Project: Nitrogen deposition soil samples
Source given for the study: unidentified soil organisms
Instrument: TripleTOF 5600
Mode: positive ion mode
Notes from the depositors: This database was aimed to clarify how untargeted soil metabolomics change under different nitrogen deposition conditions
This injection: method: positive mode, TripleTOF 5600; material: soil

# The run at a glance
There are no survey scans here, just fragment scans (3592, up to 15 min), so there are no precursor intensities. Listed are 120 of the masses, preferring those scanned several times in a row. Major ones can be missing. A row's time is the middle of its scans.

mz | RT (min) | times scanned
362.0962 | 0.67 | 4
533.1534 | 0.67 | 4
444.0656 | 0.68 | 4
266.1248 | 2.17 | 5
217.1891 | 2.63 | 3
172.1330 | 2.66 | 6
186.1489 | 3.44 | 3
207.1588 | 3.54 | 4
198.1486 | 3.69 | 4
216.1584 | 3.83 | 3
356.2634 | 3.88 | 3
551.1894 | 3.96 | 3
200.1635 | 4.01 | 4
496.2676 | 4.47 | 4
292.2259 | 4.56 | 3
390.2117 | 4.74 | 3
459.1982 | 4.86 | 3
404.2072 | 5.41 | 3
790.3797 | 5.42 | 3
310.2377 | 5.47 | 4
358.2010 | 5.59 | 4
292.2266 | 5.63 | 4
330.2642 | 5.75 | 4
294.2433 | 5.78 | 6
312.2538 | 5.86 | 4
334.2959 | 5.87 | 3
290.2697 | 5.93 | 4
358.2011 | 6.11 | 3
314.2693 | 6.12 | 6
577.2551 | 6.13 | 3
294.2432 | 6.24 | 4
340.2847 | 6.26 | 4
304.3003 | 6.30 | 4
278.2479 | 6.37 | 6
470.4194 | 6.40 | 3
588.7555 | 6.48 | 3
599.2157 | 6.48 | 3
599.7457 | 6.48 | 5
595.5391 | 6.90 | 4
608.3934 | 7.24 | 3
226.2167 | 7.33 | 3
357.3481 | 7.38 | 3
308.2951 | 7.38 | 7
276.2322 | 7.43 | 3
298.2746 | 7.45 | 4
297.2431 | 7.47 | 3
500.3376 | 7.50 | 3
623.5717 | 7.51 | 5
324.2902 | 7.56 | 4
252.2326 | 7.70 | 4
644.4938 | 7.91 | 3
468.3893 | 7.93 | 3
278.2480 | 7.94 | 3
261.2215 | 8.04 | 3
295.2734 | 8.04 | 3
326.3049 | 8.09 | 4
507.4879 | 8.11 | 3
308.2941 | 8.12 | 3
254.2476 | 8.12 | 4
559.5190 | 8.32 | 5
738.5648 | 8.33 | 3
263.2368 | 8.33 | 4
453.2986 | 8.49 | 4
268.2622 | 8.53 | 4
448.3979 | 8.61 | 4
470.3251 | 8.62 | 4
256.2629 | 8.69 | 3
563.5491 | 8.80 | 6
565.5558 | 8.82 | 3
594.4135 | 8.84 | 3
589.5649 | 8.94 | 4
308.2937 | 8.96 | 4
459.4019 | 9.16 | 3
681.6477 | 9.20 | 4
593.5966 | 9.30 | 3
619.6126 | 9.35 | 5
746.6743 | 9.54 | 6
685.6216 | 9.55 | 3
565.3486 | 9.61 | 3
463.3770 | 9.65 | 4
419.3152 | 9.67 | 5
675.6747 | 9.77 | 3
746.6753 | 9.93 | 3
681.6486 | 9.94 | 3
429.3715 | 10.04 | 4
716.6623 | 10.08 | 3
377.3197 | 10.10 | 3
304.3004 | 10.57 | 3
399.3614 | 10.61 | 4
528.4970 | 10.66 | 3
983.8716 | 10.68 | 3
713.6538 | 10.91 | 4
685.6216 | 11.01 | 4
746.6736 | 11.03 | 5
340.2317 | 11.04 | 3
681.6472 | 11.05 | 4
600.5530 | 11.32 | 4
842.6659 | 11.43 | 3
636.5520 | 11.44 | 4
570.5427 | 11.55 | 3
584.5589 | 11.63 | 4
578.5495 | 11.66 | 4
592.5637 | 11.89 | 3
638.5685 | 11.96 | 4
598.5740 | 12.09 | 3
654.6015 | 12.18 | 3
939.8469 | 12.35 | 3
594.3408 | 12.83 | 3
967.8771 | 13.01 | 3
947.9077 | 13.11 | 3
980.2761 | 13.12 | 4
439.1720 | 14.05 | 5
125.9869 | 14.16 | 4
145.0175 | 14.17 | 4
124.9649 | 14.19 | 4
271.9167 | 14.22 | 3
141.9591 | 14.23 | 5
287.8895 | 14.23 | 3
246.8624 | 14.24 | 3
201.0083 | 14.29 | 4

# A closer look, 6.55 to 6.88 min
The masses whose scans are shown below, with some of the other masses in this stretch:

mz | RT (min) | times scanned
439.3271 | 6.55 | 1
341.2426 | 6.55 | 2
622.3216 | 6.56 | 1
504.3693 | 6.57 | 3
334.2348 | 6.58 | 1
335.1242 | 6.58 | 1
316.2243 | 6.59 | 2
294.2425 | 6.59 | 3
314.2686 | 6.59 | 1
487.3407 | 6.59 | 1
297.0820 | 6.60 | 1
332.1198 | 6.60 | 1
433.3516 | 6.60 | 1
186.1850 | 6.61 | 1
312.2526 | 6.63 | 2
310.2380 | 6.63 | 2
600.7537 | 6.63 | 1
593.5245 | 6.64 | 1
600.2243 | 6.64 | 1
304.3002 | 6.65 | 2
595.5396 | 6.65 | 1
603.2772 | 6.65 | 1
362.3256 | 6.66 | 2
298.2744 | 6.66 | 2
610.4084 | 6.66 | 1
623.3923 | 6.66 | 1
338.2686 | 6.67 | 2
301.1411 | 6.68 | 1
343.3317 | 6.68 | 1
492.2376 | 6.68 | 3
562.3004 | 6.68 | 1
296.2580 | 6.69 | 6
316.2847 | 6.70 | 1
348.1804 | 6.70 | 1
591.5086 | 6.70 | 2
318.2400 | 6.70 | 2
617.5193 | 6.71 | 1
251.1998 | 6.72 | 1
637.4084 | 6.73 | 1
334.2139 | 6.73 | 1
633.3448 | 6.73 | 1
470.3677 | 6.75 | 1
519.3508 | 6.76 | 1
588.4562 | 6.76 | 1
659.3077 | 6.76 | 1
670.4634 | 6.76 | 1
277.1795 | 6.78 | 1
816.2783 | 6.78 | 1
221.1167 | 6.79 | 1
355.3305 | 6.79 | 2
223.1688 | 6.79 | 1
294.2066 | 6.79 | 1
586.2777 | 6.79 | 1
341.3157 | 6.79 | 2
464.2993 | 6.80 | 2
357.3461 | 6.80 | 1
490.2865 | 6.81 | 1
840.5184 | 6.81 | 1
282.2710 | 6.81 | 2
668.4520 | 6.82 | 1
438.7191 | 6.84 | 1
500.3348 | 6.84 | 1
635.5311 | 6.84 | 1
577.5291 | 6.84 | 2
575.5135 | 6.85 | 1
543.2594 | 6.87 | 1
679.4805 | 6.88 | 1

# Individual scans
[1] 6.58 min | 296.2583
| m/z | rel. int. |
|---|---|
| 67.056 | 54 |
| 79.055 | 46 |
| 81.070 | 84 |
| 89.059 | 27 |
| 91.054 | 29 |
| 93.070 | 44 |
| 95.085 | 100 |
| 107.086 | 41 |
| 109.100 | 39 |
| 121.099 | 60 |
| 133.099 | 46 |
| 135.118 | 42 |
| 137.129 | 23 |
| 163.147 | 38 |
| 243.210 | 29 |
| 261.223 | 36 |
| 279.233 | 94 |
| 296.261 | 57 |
Tentative composition C18H34NO2+.
Peak assignments: 296.261 C18H34NO2+ precursor | 279.233 C18H31O2+ | 261.223 C18H29O+ | 243.210 C18H27+ | 163.147 C12H19+ | 135.118 C10H15+ | 109.100 C8H13+ | 107.086 C8H11+ | 95.085 C7H11+ | 93.070 C7H9+ | 91.054 C7H7+ | 81.070 C6H9+ | 79.055 C6H7+

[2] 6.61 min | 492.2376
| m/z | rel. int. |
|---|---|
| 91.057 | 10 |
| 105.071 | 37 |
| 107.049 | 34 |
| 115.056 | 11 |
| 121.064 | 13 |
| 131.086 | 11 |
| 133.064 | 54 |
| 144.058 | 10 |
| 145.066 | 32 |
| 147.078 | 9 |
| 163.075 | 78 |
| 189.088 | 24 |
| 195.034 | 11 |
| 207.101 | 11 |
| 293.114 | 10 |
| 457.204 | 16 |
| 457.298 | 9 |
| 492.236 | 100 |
C29H34NO6+; most likely C29H30O6 as [M+NH4]+. No structure assigned.
Structure candidates for C29H30O6 [M+NH4]+, most likely first: c1ccc(OCC2CO2)c(Cc2cccc(Cc3ccccc3OCC3CO3)c2OCC2CO2)c1 9% | CC(c1ccc(OCC2CO2)cc1)(c1ccc(OCC2CO2)cc1)c1ccc(OCC2CO2)cc1 6% | c1cc(OCC2CO2)ccc1Cc1ccc(Cc2ccc(OCC3CO3)cc2)c(OCC2CO2)c1 4% | something else 81%
Peak assignments: 492.236 C29H34NO6+ precursor | 457.204 C29H29O5+ | 207.101 C12H15O3+ | 163.075 C10H11O2+ | 145.066 C10H9O+ | 133.064 C9H9O+ | 131.086 C10H11+ | 121.064 C8H9O+ | 115.056 C9H7+ | 107.049 C7H7O+ | 105.071 C8H9+

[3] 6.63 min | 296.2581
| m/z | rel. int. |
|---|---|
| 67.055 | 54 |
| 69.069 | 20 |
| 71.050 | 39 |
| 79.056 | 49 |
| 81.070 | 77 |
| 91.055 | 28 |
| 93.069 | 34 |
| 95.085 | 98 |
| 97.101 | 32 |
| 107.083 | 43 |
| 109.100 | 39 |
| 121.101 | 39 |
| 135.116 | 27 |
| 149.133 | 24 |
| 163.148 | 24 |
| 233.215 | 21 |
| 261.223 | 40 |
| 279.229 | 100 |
Ion formula C18H34NO2+; adduct and structure open.
Peak assignments: 261.223 C18H29O+ | 163.148 C12H19+ | 149.133 C11H17+ | 135.116 C10H15+ | 121.101 C9H13+ | 109.100 C8H13+ | 97.101 C7H13+ | 95.085 C7H11+ | 93.069 C7H9+ | 91.055 C7H7+ | 81.070 C6H9+ | 79.056 C6H7+ | 71.050 C4H7O+ | 69.069 C5H9+ | 67.055 C5H7+

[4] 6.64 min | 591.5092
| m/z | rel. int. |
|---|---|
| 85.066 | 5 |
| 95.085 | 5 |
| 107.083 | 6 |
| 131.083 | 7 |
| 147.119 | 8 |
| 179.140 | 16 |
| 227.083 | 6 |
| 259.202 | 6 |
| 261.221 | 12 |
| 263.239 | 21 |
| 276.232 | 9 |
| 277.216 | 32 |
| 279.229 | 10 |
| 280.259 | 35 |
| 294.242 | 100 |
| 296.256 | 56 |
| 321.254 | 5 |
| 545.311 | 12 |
Tentative composition C36H67N2O4+. Another ion of the same compound would help confirm this.
Peak assignments: 321.254 C19H33N2O2+ | 296.256 C18H34NO2+ | 294.242 C18H32NO2+ | 279.229 C13H31N2O4+ | 277.216 C18H29O2+ | 276.232 C18H30NO+ | 263.239 C18H31O+ | 261.221 C18H29O+ | 259.202 C13H27N2O3+ | 179.140 C7H19N2O3+ | 131.083 C5H11N2O2+ | 107.083 C3H11N2O2+ | 95.085 C7H11+ | 85.066 C5H9O+

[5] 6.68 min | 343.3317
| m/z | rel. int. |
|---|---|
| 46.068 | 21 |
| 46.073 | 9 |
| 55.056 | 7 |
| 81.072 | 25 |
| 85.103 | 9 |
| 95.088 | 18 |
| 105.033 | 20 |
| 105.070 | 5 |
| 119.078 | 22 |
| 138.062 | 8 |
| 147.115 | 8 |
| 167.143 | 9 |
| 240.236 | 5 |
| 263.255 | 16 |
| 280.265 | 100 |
Fragments with one fitting formula: 105.070 C8H9+. Candidate ion formulas, none certain: C20H43N2O2+, score 0.08.

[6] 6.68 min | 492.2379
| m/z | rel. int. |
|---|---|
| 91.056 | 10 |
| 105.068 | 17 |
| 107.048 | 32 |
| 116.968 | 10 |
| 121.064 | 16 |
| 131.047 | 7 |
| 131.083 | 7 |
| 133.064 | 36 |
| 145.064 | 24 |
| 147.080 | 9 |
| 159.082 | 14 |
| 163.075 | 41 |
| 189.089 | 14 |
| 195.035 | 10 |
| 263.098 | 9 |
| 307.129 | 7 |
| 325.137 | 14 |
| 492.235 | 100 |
C29H34NO6+; most likely C29H30O6 as [M+NH4]+. No structure assigned.
Structure candidates for C29H30O6 [M+NH4]+, most likely first: c1ccc(OCC2CO2)c(Cc2cccc(Cc3ccccc3OCC3CO3)c2OCC2CO2)c1 9% | CC(c1ccc(OCC2CO2)cc1)(c1ccc(OCC2CO2)cc1)c1ccc(OCC2CO2)cc1 6% | c1cc(OCC2CO2)ccc1Cc1ccc(Cc2ccc(OCC3CO3)cc2)c(OCC2CO2)c1 4% | something else 81%
Peak assignments: 492.235 C29H34NO6+ precursor | 163.075 C10H11O2+ | 159.082 C11H11O+ | 147.080 C10H11O+ | 145.064 C10H9O+ | 133.064 C9H9O+ | 121.064 C8H9O+ | 107.048 C7H7O+ | 105.068 C8H9+

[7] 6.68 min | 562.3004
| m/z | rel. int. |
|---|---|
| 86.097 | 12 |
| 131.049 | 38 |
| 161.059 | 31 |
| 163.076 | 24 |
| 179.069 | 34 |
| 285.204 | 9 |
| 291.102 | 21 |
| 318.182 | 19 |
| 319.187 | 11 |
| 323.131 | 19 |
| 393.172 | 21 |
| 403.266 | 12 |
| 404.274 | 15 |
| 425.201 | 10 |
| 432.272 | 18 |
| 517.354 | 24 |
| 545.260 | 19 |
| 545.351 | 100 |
Ion formula C30H44NO9+; adduct and structure open.
Peak assignments: 323.131 C13H23O9+ | 291.102 C19H15O3+ | 285.204 C16H29O4+ | 179.069 C10H11O3+ | 163.076 C10H11O2+ | 161.059 C10H9O2+ | 131.049 C9H7O+

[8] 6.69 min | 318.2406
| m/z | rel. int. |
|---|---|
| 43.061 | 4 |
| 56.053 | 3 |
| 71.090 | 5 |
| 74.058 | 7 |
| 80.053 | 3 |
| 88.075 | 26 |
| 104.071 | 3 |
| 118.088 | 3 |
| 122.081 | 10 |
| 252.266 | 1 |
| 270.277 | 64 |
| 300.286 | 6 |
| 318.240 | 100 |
Ion formula C18H33NNaO2+; adduct and structure open. Another ion of the same compound would help confirm this.

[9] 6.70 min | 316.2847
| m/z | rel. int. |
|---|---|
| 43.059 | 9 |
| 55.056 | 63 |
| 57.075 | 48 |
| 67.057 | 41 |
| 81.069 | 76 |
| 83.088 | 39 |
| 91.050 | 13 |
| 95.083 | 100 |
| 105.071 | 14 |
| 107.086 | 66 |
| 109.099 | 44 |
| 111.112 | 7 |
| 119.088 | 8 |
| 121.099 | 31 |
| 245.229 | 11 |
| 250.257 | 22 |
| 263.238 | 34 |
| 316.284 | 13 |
Ion formula C18H38NO3+; adduct and structure open.

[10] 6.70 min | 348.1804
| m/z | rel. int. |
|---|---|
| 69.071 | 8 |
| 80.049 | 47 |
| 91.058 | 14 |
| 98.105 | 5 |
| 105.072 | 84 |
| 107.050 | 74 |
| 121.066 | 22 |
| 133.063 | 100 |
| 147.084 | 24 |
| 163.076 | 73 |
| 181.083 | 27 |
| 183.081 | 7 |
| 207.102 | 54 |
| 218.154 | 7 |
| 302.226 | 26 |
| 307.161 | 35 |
Tentative composition C19H26NO5+. Another ion of the same compound would help confirm this. Much of the strong signal is not assigned to this ion.

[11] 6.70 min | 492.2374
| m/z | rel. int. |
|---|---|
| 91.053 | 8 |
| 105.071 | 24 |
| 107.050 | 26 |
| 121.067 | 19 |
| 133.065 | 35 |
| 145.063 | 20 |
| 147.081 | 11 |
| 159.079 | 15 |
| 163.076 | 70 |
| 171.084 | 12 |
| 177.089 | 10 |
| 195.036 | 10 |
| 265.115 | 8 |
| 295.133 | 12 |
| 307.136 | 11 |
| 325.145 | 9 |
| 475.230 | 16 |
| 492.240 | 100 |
C29H34NO6+; most likely C29H30O6 as [M+NH4]+. No structure assigned.
Structure candidates for C29H30O6 [M+NH4]+, most likely first: c1ccc(OCC2CO2)c(Cc2cccc(Cc3ccccc3OCC3CO3)c2OCC2CO2)c1 9% | CC(c1ccc(OCC2CO2)cc1)(c1ccc(OCC2CO2)cc1)c1ccc(OCC2CO2)cc1 6% | c1cc(OCC2CO2)ccc1Cc1ccc(Cc2ccc(OCC3CO3)cc2)c(OCC2CO2)c1 4% | something else 81%
Peak assignments: 492.240 C29H34NO6+ precursor | 325.145 C20H21O4+ | 295.133 C19H19O3+ | 163.076 C10H11O2+ | 159.079 C11H11O+ | 147.081 C10H11O+ | 133.065 C9H9O+ | 107.050 C7H7O+ | 105.071 C8H9+ | 91.053 C7H7+

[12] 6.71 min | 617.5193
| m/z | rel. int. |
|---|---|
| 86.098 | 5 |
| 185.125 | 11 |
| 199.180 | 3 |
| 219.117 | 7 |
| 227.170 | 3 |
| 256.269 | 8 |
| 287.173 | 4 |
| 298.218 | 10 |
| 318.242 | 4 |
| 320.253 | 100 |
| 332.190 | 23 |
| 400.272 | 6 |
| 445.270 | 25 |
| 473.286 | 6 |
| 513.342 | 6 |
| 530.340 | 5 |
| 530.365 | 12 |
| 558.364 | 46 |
Ion formula C36H70N2NaO4+; adduct and structure open. Another ion of the same compound would help confirm this.
Peak assignments: 298.218 C20H28NO+ | 185.125 C7H18N2NaO2+ | 86.098 C5H12N+

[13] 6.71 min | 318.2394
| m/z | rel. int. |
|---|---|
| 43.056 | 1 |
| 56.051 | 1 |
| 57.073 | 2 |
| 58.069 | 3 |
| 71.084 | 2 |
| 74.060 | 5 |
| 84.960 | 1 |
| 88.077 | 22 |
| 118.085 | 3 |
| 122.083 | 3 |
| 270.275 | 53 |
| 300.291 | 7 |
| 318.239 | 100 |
Ion formula C18H33NNaO2+; adduct and structure open. Another ion of the same compound would help confirm this.

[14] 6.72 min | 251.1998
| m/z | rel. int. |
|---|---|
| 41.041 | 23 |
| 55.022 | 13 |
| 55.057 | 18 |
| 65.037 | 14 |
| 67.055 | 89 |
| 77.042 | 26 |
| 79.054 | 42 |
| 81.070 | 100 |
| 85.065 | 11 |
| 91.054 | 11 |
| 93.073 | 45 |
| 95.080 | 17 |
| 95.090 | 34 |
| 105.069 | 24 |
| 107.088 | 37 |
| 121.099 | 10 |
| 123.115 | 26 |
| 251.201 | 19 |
Tentative composition C16H27O2+. Another ion of the same compound would help confirm this.
Peak assignments: 251.201 C16H27O2+ precursor | 105.069 C8H9+ | 91.054 C7H7+ | 85.065 C5H9O+ | 81.070 C6H9+ | 79.054 C6H7+ | 67.055 C5H7+

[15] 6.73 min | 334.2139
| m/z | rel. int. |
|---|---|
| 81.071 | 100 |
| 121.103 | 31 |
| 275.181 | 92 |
Tentative composition C18H33KNO2+. Another ion of the same compound would help confirm this.

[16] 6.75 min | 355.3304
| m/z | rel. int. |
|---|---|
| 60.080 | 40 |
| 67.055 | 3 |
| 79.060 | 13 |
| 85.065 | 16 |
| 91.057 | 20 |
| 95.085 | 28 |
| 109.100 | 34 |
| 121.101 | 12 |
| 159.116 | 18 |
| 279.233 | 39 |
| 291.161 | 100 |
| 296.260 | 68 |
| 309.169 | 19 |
Tentative composition C21H43N2O2+. A better scan would help confirm this.
Peak assignments: 296.260 C18H34NO2+ | 159.116 C12H15+ | 121.101 C9H13+ | 109.100 C8H13+ | 95.085 C7H11+ | 85.065 C5H9O+ | 60.080 C3H10N+

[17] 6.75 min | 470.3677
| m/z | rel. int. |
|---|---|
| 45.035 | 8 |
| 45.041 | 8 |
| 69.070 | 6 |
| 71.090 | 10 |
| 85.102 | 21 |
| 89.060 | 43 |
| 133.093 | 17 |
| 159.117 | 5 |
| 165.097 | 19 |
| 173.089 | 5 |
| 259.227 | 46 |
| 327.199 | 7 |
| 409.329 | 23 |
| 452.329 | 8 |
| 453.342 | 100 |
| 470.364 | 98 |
Precursor loses NH3 to 453.342. Fragments with one fitting formula: 89.060 C4H9O2+, 85.102 C6H13+, 69.070 C5H9+.

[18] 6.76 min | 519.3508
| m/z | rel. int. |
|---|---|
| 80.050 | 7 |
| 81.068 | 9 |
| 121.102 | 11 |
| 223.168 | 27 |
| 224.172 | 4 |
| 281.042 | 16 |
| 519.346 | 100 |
Fragments with one fitting formula: 121.102 C9H13+, 80.050 C5H6N+.

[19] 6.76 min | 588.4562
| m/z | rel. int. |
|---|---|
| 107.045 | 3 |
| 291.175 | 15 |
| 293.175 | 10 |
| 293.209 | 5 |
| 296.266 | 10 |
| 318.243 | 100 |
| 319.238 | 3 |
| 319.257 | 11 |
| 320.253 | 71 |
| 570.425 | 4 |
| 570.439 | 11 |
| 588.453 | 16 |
Tentative composition C34H63NNaO5+. Another ion of the same compound would help confirm this.

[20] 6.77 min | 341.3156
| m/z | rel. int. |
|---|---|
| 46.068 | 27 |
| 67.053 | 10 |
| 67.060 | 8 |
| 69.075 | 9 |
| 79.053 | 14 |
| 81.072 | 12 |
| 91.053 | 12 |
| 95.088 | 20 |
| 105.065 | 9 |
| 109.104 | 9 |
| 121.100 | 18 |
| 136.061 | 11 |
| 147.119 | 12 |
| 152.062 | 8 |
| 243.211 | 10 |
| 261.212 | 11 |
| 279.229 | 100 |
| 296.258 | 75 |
Tentative composition C20H41N2O2+. A better scan would help confirm this. Much of the strong signal is not assigned to this ion.

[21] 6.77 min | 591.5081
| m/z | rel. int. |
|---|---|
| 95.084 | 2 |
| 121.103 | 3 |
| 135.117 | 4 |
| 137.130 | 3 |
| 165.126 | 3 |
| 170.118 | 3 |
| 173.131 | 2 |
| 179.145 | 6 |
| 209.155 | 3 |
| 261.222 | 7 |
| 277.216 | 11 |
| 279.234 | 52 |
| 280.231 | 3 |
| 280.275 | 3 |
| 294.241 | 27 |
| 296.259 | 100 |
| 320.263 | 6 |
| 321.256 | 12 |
Tentative composition C36H67N2O4+. Another ion of the same compound would help confirm this.
Peak assignments: 296.259 C18H34NO2+ | 294.241 C18H32NO2+ | 279.234 C18H31O2+ | 277.216 C18H29O2+ | 261.222 C18H29O+ | 135.117 C10H15+

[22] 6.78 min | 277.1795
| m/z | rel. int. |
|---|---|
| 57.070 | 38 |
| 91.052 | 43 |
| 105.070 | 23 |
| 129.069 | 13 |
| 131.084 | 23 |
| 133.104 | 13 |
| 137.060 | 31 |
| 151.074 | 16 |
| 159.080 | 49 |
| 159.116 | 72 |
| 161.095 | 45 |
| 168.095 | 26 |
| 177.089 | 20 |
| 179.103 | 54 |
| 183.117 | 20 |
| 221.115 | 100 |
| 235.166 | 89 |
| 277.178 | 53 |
C17H25O3+; most likely C17H24O3 as [M+H]+. No structure assigned.

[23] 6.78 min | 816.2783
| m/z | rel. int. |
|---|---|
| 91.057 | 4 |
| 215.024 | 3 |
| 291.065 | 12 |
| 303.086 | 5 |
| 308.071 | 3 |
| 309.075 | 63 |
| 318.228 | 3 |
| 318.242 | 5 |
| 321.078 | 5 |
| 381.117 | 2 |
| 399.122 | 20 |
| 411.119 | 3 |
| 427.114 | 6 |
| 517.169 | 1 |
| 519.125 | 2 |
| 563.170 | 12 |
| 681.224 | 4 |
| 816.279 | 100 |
[M+NH4]+ of C50H38O10; best candidate, uncertain: O=C(Cc1ccccc1)Oc1c(OC(=O)Cc2ccccc2)c(-c2ccc(O)cc2)c(OC(=O)Cc2ccccc2)c(OC(=O)Cc2ccccc2)c1-c1ccc(O)cc1.
Structure candidates for C50H38O10 [M+NH4]+, most likely first: O=C(Cc1ccccc1)Oc1c(OC(=O)Cc2ccccc2)c(-c2ccc(O)cc2)c(OC(=O)Cc2ccccc2)c(OC(=O)Cc2ccccc2)c1-c1ccc(O)cc1 51% | something else 49%
Peak assignments: 816.279 C50H42NO10+ precursor | 681.224 C46H33O6+ | 399.122 C25H19O5+ | 321.078 C19H13O5+ | 309.075 C18H13O5+ | 303.086 C16H15O6+ | 291.065 C18H11O4+

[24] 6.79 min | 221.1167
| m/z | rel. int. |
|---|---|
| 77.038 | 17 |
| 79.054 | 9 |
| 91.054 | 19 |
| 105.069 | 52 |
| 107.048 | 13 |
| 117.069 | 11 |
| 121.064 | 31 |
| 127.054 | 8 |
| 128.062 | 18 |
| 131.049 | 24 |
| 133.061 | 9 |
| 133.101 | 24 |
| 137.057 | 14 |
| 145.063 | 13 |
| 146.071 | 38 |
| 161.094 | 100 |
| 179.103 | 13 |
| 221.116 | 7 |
C13H17O3+; most likely C13H16O3 as [M+H]+. No structure assigned.
Peak assignments: 221.116 C13H17O3+ precursor | 133.101 C10H13+ | 131.049 C9H7O+ | 127.054 C10H7+ | 121.064 C8H9O+ | 117.069 C9H9+ | 107.048 C7H7O+ | 105.069 C8H9+ | 91.054 C7H7+ | 79.054 C6H7+ | 77.038 C6H5+

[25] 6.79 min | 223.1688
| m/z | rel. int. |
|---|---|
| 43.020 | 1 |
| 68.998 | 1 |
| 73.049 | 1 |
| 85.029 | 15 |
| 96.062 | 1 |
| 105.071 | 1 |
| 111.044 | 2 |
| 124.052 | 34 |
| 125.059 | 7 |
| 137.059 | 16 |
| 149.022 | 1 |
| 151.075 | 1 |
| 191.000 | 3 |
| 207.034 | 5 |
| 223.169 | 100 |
C14H23O2+; most likely C14H22O2 as [M+H]+. No structure assigned.
Peak assignments: 223.169 C14H23O2+ precursor | 137.059 C8H9O2+ | 125.059 C7H9O2+ | 111.044 C6H7O2+ | 85.029 C4H5O2+ | 68.998 C3HO2+

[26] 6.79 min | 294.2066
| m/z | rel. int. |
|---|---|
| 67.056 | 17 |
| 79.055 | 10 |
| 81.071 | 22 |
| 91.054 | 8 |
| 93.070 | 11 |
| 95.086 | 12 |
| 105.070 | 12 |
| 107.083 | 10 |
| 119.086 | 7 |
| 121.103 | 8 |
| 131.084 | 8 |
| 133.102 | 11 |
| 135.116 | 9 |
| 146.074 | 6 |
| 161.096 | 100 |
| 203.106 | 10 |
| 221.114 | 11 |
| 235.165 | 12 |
Elutes with scan 22, and together they fit one molecule, C17H24O3, as [M+H]+ there and [M+NH4]+ here. That would make the ion C17H28NO3+.
Peak assignments: 161.096 C11H13O+ | 135.116 C10H15+ | 133.102 C10H13+ | 131.084 C10H11+ | 119.086 C9H11+ | 105.070 C8H9+ | 95.086 C7H11+ | 93.070 C7H9+ | 91.054 C7H7+ | 81.071 C6H9+ | 79.055 C6H7+

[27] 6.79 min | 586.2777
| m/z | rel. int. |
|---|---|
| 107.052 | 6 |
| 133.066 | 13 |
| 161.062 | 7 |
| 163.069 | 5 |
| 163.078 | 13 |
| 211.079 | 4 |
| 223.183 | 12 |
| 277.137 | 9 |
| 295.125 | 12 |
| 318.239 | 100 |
Tentative composition C35H40NO7+. A better scan would help confirm this.

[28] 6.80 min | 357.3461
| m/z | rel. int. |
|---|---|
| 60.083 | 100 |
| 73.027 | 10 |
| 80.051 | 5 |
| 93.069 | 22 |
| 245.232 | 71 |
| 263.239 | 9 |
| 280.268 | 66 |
Tentative composition C21H45N2O2+. Much of the strong signal is not assigned to this ion.

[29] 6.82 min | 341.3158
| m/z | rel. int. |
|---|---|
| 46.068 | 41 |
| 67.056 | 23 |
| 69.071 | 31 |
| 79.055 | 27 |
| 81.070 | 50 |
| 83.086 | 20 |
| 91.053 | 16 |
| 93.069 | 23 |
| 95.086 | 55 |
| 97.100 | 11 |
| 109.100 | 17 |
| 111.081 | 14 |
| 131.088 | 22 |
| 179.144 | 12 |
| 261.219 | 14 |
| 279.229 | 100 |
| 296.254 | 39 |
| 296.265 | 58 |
Tentative composition C20H41N2O2+. A better scan would help confirm this.

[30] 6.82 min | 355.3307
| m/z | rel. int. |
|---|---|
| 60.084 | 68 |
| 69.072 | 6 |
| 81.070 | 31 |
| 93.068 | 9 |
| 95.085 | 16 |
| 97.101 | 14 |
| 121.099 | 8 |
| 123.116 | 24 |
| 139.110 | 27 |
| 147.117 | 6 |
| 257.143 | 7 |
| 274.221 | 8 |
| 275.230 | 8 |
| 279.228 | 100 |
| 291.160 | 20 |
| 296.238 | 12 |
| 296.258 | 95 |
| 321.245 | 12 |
Tentative composition C21H43N2O2+. Much of the strong signal is not assigned to this ion.

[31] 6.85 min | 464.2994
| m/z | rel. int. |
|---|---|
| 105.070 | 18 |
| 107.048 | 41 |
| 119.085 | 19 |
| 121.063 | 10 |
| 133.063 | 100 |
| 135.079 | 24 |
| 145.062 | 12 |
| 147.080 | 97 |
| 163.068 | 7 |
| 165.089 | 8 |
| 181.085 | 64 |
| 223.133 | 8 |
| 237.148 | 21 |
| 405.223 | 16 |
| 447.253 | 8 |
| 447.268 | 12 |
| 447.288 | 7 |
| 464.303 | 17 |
Ion formula C26H42NO6+; adduct and structure open.
Peak assignments: 464.303 C26H42NO6+ precursor | 237.148 C14H21O3+ | 223.133 C13H19O3+ | 181.085 C10H13O3+ | 147.080 C10H11O+ | 135.079 C9H11O+ | 121.063 C8H9O+ | 119.085 C9H11+ | 107.048 C7H7O+ | 105.070 C8H9+

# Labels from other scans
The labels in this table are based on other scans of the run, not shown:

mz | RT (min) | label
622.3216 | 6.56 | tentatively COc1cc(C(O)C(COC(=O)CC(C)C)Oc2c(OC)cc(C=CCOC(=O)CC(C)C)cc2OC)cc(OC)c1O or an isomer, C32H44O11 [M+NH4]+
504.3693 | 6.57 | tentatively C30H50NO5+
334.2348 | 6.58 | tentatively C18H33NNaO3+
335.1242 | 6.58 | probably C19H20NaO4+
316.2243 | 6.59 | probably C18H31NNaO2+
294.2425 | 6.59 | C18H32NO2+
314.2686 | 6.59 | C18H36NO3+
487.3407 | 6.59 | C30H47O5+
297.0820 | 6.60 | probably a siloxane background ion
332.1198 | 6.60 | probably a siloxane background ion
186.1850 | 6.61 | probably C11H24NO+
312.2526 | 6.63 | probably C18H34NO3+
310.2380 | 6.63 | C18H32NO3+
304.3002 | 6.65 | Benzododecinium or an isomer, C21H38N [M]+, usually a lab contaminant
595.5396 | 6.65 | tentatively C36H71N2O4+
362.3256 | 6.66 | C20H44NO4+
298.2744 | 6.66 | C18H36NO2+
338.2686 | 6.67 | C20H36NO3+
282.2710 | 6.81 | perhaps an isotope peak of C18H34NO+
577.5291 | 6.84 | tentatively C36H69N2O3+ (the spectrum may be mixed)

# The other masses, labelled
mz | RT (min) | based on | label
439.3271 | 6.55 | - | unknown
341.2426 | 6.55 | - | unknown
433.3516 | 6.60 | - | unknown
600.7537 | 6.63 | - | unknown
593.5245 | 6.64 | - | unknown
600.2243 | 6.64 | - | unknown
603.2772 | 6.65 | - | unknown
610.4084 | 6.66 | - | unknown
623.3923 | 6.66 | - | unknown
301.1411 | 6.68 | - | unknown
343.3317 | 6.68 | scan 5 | unknown
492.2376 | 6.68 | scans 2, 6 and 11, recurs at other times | probably C29H30O6 [M+NH4]+ (perhaps background, or a peak's tail)
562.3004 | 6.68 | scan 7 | C30H44NO9+
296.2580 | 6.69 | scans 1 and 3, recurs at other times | tentatively C18H34NO2+ (perhaps background, or a peak's tail)
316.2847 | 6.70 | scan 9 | probably C18H38NO3+
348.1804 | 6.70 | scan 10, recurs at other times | tentatively C19H26NO5+ (the spectrum may be mixed) (perhaps background, or a peak's tail)
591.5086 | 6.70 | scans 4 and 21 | tentatively C36H67N2O4+
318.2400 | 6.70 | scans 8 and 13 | probably C18H33NNaO2+
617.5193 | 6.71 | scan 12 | probably C36H70N2NaO4+
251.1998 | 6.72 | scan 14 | tentatively C16H27O2+
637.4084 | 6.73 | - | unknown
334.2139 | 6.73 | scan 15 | tentatively C18H33KNO2+
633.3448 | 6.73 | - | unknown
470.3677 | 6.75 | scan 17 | unknown
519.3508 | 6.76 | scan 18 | unknown
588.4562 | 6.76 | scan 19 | tentatively C34H63NNaO5+
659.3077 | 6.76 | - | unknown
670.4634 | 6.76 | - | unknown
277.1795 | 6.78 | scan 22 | probably C17H24O3 [M+H]+
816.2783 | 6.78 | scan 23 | tentatively O=C(Cc1ccccc1)Oc1c(OC(=O)Cc2ccccc2)c(-c2ccc(O)cc2)c(OC(=O)Cc2ccccc2)c(OC(=O)Cc2ccccc2)c1-c1ccc(O)cc1, C50H38O10 [M+NH4]+
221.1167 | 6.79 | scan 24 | probably C13H16O3 [M+H]+
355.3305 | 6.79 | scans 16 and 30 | tentatively C21H43N2O2+
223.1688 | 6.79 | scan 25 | probably C14H22O2 [M+H]+
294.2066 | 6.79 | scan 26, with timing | probably [M+NH4]+ of the molecule that gives 277.1795 (C17H24O3)
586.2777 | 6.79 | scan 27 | tentatively C35H40NO7+
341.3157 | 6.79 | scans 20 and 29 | tentatively C20H41N2O2+ (the spectrum may be mixed)
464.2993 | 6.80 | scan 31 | C26H42NO6+
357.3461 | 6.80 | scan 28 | tentatively C21H45N2O2+ (the spectrum may be mixed)
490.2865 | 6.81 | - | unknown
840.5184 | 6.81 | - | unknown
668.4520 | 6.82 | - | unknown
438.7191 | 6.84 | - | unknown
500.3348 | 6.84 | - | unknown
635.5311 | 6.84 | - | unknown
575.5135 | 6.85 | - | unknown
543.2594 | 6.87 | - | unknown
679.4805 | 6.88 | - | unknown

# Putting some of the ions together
- At 6.78 min, 2 masses probably come from one molecule, C17H24O3: 277.1795 [M+H]+ and 294.2066 [M+NH4]+.